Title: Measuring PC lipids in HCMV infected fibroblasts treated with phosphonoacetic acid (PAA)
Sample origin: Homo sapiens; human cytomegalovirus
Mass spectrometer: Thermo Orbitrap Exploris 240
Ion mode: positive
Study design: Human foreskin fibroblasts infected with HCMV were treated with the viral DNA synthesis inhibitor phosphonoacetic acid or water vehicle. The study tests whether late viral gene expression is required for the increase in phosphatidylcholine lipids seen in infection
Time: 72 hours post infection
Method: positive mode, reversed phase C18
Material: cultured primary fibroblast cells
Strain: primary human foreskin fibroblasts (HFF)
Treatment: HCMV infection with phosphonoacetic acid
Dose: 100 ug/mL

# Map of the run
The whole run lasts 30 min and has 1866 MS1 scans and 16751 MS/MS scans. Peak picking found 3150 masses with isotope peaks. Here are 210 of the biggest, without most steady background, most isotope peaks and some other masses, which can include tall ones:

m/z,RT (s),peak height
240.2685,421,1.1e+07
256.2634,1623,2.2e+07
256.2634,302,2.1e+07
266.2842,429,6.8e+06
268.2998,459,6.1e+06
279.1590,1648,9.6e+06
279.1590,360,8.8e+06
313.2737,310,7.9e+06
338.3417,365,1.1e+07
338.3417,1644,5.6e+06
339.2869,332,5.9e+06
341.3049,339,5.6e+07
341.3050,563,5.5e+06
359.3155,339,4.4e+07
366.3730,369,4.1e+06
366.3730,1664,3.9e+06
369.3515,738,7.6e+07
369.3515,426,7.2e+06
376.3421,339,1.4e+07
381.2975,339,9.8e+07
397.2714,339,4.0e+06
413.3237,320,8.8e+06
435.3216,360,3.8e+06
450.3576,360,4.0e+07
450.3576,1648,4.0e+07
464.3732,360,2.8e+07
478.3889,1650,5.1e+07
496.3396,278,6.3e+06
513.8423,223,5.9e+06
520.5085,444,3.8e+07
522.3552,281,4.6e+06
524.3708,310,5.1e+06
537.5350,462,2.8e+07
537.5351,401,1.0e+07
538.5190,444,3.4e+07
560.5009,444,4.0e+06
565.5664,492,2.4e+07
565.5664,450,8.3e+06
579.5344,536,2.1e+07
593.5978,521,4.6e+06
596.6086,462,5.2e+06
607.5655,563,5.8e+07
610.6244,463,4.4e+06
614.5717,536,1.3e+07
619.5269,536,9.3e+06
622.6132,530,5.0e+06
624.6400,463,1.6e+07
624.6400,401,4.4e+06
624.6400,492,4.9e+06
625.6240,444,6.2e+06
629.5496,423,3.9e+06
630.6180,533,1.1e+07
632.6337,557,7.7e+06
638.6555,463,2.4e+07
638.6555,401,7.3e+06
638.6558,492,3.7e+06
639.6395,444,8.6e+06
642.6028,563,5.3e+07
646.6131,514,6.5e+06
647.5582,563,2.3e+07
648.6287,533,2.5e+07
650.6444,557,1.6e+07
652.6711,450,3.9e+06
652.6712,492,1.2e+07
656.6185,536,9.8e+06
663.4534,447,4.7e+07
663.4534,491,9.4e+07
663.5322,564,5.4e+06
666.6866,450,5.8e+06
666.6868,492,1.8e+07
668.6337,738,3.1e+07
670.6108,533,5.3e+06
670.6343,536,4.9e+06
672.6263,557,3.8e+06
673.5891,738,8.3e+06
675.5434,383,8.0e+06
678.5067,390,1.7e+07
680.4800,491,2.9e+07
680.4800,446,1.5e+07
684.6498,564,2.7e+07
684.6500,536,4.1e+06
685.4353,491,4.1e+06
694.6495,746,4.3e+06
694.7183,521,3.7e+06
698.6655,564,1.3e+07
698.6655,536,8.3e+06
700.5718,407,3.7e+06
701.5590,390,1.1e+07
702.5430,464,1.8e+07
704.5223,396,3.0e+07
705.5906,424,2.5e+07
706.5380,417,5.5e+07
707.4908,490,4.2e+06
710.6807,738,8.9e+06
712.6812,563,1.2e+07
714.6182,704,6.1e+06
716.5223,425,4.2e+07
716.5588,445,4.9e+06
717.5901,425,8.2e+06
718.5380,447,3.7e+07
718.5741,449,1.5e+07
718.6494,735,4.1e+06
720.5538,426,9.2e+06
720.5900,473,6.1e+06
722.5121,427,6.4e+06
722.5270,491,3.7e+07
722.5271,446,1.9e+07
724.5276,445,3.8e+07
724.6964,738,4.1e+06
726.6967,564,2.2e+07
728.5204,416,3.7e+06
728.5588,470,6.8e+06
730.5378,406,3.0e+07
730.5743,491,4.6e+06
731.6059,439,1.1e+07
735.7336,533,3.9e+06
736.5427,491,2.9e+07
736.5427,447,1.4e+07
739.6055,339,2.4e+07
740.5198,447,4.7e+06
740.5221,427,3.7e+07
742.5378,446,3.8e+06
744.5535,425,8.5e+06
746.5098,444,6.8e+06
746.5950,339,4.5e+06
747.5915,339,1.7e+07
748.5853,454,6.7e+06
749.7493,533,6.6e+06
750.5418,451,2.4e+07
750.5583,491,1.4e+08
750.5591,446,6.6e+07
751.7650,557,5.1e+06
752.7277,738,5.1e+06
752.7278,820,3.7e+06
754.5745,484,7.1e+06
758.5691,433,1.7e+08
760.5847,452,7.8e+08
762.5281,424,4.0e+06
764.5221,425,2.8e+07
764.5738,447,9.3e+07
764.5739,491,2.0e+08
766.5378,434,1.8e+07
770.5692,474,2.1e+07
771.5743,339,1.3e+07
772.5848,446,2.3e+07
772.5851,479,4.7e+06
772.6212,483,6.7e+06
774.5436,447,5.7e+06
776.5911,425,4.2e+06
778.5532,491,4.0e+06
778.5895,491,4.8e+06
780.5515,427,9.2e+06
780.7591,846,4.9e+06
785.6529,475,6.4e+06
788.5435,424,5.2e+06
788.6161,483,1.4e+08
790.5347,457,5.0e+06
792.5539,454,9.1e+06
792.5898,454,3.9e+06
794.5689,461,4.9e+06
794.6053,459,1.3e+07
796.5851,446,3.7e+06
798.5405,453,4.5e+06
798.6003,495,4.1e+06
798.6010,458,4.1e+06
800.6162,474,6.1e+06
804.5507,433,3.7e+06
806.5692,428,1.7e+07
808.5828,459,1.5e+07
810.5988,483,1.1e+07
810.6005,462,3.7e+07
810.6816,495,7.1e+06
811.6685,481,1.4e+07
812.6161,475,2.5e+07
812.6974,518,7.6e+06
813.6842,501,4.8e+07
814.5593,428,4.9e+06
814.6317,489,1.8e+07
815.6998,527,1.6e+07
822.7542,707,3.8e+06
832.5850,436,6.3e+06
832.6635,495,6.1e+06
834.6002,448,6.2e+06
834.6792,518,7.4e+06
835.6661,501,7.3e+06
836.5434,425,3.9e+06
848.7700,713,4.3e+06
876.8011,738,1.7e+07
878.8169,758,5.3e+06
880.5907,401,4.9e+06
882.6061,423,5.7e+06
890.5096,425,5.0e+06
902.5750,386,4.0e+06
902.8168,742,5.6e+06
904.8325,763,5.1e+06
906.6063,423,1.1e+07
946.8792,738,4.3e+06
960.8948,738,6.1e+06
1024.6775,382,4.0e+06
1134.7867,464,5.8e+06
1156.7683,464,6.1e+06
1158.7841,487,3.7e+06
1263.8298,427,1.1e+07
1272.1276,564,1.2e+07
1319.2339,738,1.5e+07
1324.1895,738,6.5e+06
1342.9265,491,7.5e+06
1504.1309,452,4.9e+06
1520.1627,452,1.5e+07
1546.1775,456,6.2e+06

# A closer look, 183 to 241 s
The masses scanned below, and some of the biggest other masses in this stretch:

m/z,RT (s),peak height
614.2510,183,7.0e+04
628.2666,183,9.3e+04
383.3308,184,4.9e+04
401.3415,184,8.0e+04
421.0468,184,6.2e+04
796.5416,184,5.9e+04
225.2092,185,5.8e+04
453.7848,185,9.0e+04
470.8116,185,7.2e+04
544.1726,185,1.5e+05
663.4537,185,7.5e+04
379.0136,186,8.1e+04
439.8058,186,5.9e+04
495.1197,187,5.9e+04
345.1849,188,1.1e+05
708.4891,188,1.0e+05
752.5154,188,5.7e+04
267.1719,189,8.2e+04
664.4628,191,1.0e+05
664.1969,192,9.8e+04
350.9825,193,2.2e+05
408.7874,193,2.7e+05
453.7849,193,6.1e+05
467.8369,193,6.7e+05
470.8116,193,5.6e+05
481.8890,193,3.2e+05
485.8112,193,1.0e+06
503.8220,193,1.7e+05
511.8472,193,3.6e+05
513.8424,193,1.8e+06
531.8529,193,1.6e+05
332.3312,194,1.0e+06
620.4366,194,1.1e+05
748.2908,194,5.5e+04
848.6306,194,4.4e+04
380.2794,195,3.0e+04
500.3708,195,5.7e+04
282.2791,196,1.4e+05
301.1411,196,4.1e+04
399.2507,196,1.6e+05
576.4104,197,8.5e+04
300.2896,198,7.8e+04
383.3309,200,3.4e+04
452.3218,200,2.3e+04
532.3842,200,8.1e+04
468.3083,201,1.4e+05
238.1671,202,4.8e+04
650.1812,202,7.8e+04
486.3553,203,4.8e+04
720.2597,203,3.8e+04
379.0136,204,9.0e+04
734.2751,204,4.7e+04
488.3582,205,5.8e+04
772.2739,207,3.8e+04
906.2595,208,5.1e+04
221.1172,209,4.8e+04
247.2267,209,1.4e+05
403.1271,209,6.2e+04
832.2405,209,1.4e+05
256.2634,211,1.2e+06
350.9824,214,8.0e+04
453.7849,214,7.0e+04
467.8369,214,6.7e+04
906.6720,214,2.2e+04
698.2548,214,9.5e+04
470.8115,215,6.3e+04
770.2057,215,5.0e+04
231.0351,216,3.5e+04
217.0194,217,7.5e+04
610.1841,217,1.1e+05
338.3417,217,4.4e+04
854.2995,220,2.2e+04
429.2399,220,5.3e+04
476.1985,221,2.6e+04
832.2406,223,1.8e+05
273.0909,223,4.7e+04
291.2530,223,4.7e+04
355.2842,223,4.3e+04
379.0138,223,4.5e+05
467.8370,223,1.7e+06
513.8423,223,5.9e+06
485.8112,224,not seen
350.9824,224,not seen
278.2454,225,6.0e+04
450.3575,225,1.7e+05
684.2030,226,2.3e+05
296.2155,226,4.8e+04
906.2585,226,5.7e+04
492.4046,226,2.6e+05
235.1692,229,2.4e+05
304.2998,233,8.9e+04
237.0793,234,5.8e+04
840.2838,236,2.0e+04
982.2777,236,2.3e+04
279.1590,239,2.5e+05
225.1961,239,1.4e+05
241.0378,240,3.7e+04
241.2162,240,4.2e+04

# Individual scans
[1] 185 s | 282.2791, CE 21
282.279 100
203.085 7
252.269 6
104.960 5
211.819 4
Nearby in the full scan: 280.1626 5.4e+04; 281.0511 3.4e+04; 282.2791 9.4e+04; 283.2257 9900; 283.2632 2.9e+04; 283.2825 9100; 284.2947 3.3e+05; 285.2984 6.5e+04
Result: Tentative composition C18H36NO+.

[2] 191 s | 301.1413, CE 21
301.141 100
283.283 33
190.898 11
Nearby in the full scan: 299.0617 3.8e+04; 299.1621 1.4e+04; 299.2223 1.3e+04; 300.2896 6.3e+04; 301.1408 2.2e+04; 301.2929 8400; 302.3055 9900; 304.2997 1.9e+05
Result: Ion formula C16H22NaO4+; adduct and structure open. This ion alone may not settle the call.

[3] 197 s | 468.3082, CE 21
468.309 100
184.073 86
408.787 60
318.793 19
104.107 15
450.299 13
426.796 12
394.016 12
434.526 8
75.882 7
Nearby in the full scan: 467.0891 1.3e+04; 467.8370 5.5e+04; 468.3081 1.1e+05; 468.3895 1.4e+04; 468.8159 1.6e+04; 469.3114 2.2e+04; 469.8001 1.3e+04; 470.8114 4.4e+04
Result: [M+H]+ of LPC 14:0, C22H46NO7P (rule-based lipid annotation).
Peak assignments: 104.107 C5H14NO+; 184.073 C5H15NO4P+; 450.299 C22H45NO6P+ (loss of H2O); 468.309 precursor

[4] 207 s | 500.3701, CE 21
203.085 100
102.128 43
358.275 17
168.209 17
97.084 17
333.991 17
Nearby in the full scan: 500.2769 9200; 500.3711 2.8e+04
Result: Tentative composition C29H51NNaO4+. This ion alone may not settle the call.

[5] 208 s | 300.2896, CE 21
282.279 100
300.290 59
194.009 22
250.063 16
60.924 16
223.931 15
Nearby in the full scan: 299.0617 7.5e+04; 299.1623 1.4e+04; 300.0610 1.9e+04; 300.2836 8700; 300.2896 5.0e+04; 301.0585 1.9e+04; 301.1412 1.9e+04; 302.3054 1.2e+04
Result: Ion C18H38NO2+, likely [M+H]+ of C18H37NO2; structure open.
Peak assignments: 282.279 C18H36NO+ (loss of H2O); 300.290 precursor

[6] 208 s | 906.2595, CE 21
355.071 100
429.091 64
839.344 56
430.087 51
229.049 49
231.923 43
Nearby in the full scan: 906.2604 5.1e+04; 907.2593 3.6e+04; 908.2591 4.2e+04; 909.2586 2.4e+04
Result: Reads as siloxane background ion. This scan alone may not settle the call.

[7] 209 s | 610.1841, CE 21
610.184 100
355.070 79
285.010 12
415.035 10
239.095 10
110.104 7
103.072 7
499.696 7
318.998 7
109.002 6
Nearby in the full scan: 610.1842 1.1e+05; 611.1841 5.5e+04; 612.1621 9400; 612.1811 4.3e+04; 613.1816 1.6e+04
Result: Reads as siloxane background ion. This scan alone may not settle the call.

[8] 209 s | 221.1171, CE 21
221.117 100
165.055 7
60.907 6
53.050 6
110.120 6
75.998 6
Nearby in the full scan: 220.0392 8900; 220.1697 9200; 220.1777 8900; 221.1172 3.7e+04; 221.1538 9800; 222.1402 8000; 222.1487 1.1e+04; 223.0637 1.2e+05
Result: Ion formula C13H17O3+; adduct and structure open. This scan alone may not settle the call.

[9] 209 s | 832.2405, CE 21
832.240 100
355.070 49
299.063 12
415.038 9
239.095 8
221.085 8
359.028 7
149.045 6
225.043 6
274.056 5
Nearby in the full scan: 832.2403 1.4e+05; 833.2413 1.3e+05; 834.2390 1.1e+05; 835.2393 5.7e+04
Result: Reads as siloxane background ion.

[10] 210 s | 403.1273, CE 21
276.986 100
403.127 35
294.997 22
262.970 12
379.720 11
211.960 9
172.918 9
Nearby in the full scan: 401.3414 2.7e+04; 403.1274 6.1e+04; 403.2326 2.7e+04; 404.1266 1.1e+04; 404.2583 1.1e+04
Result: Reads as metal adduct ion.

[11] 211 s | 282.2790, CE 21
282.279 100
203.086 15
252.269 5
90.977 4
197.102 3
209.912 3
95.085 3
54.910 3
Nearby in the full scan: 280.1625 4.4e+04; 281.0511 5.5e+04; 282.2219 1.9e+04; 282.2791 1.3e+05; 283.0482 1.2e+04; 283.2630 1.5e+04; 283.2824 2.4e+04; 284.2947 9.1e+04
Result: Tentative composition C18H36NO+.

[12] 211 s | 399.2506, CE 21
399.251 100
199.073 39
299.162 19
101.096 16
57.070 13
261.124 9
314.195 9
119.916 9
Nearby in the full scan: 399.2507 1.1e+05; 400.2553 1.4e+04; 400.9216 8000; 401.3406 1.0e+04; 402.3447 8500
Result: Likely Tri(butoxyethyl)phosphate, CCCCOCCOP(=O)(OCCOCCCC)OCCOCCCC (C18H39O7P, [M+H]+). Likely class: Organic phosphoric acids and derivatives.
Peak assignments: 57.070 C4H9+ (*CCCC); 101.096 C6H13O+ (*CCOCCCC); 199.073 C6H16O5P+; 299.162 C12H28O6P+ (*OP(=O)(OCCOCCCC)OCCOCCCC); 399.251 precursor
Structure candidates for C18H39O7P [M+H]+, most likely first: 0.80 Tri(butoxyethyl)phosphate, CCCCOCCOP(=O)(OCCOCCCC)OCCOCCCC; 0.04 tris[2-(2-methylpropoxy)ethyl] phosphate, CC(C)COCCOP(=O)(OCCOCC(C)C)OCCOCC(C)C; 0.16 not listed

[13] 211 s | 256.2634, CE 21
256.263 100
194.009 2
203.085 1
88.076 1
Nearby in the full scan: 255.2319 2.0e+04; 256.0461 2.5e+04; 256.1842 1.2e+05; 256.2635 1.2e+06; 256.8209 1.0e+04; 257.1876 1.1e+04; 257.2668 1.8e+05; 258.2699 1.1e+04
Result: Tentative composition C16H34NO+. This scan alone may not settle the call.

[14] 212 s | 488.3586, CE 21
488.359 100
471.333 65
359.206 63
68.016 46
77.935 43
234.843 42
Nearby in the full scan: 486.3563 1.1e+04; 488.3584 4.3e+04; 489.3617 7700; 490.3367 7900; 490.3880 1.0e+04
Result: Tentative composition C26H50NO7+. This scan alone may not settle the call.

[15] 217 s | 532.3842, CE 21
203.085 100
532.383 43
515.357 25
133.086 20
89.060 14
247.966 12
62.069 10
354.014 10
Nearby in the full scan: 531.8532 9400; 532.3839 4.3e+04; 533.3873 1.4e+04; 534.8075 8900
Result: Ion C28H54NO8+, likely [M+NH4]+ of C28H50O8; structure open.
Peak assignments: 203.085 C16H11+; 515.357 C28H51O8+ (loss of NH3); 532.383 precursor
Structure candidates for C28H50O8 [M+NH4]+, most likely first: 0.48 CC(C)(C)CC(C)(C)c1ccc(OCCOCCOCCOCCOCCOCCOCCO)cc1; 0.52 not listed

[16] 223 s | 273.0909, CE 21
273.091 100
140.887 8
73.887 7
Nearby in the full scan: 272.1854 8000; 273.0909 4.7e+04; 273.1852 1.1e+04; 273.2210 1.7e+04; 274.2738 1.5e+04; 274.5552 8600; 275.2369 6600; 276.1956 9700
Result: Tentative composition C19H13O2+. This scan alone may not settle the call.

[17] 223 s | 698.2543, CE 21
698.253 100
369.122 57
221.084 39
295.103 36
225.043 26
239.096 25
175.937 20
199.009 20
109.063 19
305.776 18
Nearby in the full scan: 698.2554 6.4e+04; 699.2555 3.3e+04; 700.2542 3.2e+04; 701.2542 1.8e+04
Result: Reads as siloxane background ion. This scan alone may not settle the call.

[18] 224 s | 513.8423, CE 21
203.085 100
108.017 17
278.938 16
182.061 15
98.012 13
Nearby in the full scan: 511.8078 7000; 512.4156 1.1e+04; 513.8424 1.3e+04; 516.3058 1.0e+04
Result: Reads as inorganic or metal-containing ion. This scan alone may not settle the call.

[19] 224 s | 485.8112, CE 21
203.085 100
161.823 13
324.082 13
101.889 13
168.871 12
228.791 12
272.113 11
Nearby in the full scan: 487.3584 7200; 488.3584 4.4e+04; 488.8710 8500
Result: Reads as inorganic or metal-containing ion. This scan alone may not settle the call.

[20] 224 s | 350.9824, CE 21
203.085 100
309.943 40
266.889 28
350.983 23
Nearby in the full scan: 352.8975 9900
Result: Reads as inorganic or metal-containing ion. This scan alone may not settle the call.

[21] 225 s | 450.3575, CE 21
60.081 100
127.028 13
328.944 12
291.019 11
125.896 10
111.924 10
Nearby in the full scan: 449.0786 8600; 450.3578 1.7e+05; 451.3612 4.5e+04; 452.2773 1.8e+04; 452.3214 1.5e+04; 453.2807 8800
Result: Tentative composition C27H48NO4+. This scan alone may not settle the call.
Peak assignments: 60.081 C3H10N+

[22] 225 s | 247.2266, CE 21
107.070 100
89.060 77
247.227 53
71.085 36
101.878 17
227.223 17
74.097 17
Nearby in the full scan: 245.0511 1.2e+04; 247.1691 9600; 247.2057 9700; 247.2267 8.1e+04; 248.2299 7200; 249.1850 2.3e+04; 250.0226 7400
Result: Ion C14H31O3+, likely [M+H]+ of C14H30O3; structure open.
Peak assignments: 71.085 C5H11+; 107.070 C4H11O3+; 247.227 precursor
Structure candidates for C14H30O3 [M+H]+, most likely first: 0.41 2-(2-decoxyethoxy)ethanol, CCCCCCCCCCOCCOCCO; 0.59 not listed

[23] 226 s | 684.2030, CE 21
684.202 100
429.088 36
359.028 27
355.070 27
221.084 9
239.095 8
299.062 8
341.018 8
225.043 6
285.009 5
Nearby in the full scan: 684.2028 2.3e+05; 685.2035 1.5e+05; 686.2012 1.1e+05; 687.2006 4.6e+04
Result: Reads as siloxane background ion.

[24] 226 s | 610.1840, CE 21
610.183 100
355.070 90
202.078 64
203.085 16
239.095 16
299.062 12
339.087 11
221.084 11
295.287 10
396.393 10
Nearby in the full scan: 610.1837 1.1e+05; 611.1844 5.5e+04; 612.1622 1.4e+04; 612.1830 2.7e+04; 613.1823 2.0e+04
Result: Reads as siloxane background ion.

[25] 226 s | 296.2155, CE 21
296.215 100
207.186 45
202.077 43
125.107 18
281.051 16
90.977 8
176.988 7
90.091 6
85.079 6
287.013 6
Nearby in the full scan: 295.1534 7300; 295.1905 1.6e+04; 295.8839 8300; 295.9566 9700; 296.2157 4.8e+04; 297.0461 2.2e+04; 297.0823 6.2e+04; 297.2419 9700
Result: Formula: undetermined. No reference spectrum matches.

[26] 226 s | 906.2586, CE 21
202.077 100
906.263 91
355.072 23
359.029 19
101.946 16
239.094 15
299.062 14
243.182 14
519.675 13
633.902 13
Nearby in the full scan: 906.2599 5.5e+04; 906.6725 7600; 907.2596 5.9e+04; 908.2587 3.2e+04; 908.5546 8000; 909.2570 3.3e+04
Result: Reads as siloxane background ion. This scan alone may not settle the call.

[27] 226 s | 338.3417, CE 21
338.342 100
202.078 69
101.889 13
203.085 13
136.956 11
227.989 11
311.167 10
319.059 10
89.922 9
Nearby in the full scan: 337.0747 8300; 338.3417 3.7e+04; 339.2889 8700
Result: Tentative composition C22H44NO+. This scan alone may not settle the call. Some main peaks are unassigned, so the spectrum may be mixed.

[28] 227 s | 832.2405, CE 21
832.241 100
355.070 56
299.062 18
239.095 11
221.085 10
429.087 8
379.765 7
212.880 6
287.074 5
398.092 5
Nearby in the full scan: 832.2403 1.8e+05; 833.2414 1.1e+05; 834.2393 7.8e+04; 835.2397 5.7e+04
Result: Reads as siloxane background ion.

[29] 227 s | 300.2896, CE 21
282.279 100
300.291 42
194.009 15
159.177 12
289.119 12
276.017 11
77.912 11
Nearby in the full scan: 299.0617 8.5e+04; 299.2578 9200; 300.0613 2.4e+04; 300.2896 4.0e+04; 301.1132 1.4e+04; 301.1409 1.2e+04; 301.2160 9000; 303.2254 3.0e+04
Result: Ion C18H38NO2+, likely [M+H]+ of C18H37NO2; structure open.
Peak assignments: 282.279 C18H36NO+ (loss of H2O); 300.291 precursor

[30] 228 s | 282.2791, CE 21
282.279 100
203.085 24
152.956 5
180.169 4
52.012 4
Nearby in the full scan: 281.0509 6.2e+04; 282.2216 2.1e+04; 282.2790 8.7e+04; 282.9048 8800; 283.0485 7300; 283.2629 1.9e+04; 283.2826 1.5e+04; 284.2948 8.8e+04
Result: Ion formula C18H36NO+; adduct and structure open. This scan alone may not settle the call.

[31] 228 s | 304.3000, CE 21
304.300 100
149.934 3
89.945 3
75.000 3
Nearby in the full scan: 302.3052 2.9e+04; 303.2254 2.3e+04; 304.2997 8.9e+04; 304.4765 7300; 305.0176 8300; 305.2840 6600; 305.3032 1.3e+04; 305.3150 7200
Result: Tentative composition C21H38N+.

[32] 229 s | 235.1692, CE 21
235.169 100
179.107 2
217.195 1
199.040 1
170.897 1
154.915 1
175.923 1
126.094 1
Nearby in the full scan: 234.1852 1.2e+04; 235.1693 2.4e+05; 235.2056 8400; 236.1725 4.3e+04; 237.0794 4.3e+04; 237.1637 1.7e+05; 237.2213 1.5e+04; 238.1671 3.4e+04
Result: Ion C15H23O2+, likely [M+H]+ of C15H22O2; structure open.

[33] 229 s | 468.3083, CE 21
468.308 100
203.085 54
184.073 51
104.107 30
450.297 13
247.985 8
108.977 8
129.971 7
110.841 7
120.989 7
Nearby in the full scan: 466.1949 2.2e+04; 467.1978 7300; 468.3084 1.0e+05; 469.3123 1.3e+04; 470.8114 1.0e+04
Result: [M+H]+ of LPC 14:0, C22H46NO7P (rule-based lipid annotation).
Peak assignments: 104.107 C5H14NO+; 184.073 C5H15NO4P+; 450.297 C22H45NO6P+ (loss of H2O); 468.308 precursor

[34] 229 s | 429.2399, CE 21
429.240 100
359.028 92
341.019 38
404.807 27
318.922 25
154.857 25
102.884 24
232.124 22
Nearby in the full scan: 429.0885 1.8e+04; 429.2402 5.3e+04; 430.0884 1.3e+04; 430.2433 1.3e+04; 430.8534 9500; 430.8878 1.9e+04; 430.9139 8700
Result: Reads as siloxane background ion. This scan alone may not settle the call.

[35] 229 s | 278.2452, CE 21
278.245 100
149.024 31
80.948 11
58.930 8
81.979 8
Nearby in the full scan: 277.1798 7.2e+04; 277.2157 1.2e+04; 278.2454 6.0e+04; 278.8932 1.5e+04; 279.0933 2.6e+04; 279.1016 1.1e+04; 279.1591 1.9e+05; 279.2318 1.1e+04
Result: Ion formula C16H33NNaO+; adduct and structure open. This ion alone may not settle the call.

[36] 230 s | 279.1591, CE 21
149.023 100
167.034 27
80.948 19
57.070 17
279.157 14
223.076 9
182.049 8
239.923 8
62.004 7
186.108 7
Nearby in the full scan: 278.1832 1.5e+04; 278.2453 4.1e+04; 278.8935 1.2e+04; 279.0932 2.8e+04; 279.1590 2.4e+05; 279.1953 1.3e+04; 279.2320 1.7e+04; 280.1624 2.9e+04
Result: [M+H]+ of C16H22O4; best candidate, uncertain: MEHP, CCCCC(CC)COC(=O)c1ccccc1C(=O)O. Likely class: Benzene and substituted derivatives.
Peak assignments: 57.070 C4H9+; 149.023 C8H5O3+; 167.034 C8H7O4+; 279.157 precursor
Structure candidates for C16H22O4 [M+H]+, most likely first: 0.64 MEHP, CCCCC(CC)COC(=O)c1ccccc1C(=O)O; 0.04 Octyl hydrogen phthalate, CCCCCCCCOC(=O)c1ccccc1C(=O)O; 0.32 not listed

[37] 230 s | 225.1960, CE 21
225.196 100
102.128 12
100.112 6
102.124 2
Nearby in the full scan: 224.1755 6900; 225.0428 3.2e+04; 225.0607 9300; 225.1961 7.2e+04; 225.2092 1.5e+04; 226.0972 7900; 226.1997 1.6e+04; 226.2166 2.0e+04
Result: Ion C13H25N2O+, likely [M+H]+ of C13H24N2O; structure open.
Peak assignments: 100.112 C6H14N+; 102.128 C6H16N+; 225.196 precursor

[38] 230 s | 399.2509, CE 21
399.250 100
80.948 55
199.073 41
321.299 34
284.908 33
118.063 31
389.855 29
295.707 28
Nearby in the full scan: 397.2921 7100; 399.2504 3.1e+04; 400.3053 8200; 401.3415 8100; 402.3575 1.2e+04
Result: Tentative composition C18H40O7P+.

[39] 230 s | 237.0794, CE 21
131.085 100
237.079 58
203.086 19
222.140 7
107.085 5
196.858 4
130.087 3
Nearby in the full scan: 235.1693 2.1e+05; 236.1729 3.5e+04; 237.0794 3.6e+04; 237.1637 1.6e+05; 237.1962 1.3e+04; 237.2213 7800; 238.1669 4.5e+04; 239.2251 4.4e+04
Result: Formula candidates: C12H14ClN2O+ 0.16. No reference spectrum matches. The spectrum may be mixed.

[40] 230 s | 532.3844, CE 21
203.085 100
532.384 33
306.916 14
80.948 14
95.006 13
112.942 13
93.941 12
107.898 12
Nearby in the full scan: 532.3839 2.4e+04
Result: [M+NH4]+ of C28H50O8; best candidate, uncertain: CC(C)(C)CC(C)(C)c1ccc(OCCOCCOCCOCCOCCOCCOCCO)cc1. This scan alone may not settle the call.
Peak assignments: 203.085 C16H11+; 532.384 precursor
Structure candidates for C28H50O8 [M+NH4]+, most likely first: 0.62 CC(C)(C)CC(C)(C)c1ccc(OCCOCCOCCOCCOCCOCCOCCO)cc1; 0.04 CCCCCC(C)(C)c1ccc(OCCOCCOCCOCCOCCOCCOCCO)cc1; 0.34 not listed

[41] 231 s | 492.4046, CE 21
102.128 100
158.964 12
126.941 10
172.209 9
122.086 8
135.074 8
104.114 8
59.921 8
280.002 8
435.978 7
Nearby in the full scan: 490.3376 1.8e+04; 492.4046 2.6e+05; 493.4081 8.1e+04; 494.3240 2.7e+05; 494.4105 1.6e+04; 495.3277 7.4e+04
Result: [M+H]+ of C30H53NO4; a weak lead is CCCCCCNC(=O)CCC(C)C1CCC2C3C(O)CC4CC(O)CCC4(C)C3CC(O)C12C or something close to it. This scan alone may not settle the call.
Peak assignments: 102.128 C6H16N+
Structure candidates for C30H53NO4 [M+H]+, most likely first: 0.36 CCCCCCNC(=O)CCC(C)C1CCC2C3C(O)CC4CC(O)CCC4(C)C3CC(O)C12C; 0.05 CCCCCCNC(=O)CCC(C)C1CCC2C3C(O)C(O)C4CC(O)CCC4(C)C3CCC12C (in silico); 0.59 not listed

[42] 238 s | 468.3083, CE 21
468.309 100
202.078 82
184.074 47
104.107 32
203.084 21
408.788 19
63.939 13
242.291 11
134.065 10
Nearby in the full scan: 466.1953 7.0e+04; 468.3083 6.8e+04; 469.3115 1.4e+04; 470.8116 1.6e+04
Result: [M+H]+ of LPC 14:0, C22H46NO7P (rule-based lipid annotation).
Peak assignments: 104.107 C5H14NO+; 184.074 C5H15NO4P+; 468.309 precursor

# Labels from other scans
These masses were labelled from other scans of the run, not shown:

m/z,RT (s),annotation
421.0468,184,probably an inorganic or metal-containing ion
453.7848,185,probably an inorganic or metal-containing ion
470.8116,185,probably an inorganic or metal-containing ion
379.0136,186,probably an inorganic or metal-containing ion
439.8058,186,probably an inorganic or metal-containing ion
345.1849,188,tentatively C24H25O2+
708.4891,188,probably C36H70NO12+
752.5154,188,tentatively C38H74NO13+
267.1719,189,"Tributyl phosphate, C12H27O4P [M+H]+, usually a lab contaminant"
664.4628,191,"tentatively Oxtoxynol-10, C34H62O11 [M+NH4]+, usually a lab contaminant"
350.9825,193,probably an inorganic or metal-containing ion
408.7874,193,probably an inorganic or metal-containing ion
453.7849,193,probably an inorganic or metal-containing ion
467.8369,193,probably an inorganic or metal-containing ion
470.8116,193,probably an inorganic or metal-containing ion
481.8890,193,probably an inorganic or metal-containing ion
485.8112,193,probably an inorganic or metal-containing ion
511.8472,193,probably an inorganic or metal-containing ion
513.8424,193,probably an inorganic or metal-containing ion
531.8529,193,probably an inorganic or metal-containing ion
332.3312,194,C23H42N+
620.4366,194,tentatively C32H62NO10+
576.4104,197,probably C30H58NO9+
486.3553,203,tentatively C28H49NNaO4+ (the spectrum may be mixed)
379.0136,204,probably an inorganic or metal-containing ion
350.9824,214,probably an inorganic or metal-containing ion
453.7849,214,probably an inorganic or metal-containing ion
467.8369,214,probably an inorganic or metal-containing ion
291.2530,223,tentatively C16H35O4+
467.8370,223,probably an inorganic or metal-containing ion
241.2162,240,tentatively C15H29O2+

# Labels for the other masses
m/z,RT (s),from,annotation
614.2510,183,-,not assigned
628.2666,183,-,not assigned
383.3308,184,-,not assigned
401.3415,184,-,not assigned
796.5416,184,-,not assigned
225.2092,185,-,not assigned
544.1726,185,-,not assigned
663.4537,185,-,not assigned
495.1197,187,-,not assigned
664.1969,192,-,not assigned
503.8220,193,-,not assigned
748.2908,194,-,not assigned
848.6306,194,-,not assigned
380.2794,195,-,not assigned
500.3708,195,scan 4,tentatively C29H51NNaO4+
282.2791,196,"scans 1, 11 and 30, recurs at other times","tentatively C18H36NO+ (perhaps background, or a peak's tail)"
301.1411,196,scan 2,probably C16H22NaO4+
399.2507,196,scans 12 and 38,"likely Tri(butoxyethyl)phosphate, C18H39O7P [M+H]+, usually a lab contaminant"
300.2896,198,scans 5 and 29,probably C18H37NO2 [M+H]+
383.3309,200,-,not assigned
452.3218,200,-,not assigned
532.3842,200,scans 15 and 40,"tentatively CC(C)(C)CC(C)(C)c1ccc(OCCOCCOCCOCCOCCOCCOCCO)cc1, C28H50O8 [M+NH4]+, usually a lab contaminant"
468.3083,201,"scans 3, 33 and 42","LPC 14:0, C22H46NO7P [M+H]+"
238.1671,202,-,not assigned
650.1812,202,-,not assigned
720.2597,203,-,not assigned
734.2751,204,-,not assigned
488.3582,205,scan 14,tentatively C26H50NO7+
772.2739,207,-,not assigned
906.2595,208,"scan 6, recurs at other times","probably a siloxane background ion (perhaps background, or a peak's tail)"
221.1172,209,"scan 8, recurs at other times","probably C13H17O3+ (perhaps background, or a peak's tail)"
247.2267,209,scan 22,probably C14H30O3 [M+H]+
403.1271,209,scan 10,probably a metal adduct ion
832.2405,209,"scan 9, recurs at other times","probably a siloxane background ion (perhaps background, or a peak's tail)"
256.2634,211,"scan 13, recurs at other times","tentatively C16H34NO+ (perhaps background, or a peak's tail)"
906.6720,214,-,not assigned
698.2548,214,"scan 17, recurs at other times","probably a siloxane background ion (perhaps background, or a peak's tail)"
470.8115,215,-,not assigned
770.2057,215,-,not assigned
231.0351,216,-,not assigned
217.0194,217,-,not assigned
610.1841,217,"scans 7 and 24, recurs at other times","probably a siloxane background ion (perhaps background, or a peak's tail)"
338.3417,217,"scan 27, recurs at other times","tentatively C22H44NO+ (the spectrum may be mixed) (perhaps background, or a peak's tail)"
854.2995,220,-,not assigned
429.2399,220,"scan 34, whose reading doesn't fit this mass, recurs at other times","not assigned (perhaps background, or a peak's tail)"
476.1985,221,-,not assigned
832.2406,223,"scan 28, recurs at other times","probably a siloxane background ion (perhaps background, or a peak's tail)"
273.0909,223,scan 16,tentatively C19H13O2+
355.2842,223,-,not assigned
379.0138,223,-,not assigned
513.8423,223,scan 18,probably an inorganic or metal-containing ion
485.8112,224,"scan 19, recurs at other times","probably an inorganic or metal-containing ion (not in the survey scan, so doubtful) (perhaps background, or a peak's tail)"
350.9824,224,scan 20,"probably an inorganic or metal-containing ion (not in the survey scan, so doubtful)"
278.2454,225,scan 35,probably C16H33NNaO+
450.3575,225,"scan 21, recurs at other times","tentatively C27H48NO4+ (perhaps background, or a peak's tail)"
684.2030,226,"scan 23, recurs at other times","probably a siloxane background ion (perhaps background, or a peak's tail)"
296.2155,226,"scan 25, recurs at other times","not assigned (perhaps background, or a peak's tail)"
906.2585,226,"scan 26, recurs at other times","probably a siloxane background ion (perhaps background, or a peak's tail)"
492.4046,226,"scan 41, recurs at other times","tentatively CCCCCCNC(=O)CCC(C)C1CCC2C3C(O)CC4CC(O)CCC4(C)C3CC(O)C12C or an isomer, C30H53NO4 [M+H]+ (perhaps background, or a peak's tail)"
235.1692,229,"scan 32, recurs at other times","probably C15H22O2 [M+H]+ (perhaps background, or a peak's tail)"
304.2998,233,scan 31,tentatively C21H38N+
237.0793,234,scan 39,not assigned
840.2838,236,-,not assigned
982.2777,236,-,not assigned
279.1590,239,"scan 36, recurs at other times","tentatively MEHP, C16H22O4 [M+H]+, usually a lab contaminant (perhaps background, or a peak's tail)"
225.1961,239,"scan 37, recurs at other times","probably C13H24N2O [M+H]+ (perhaps background, or a peak's tail)"
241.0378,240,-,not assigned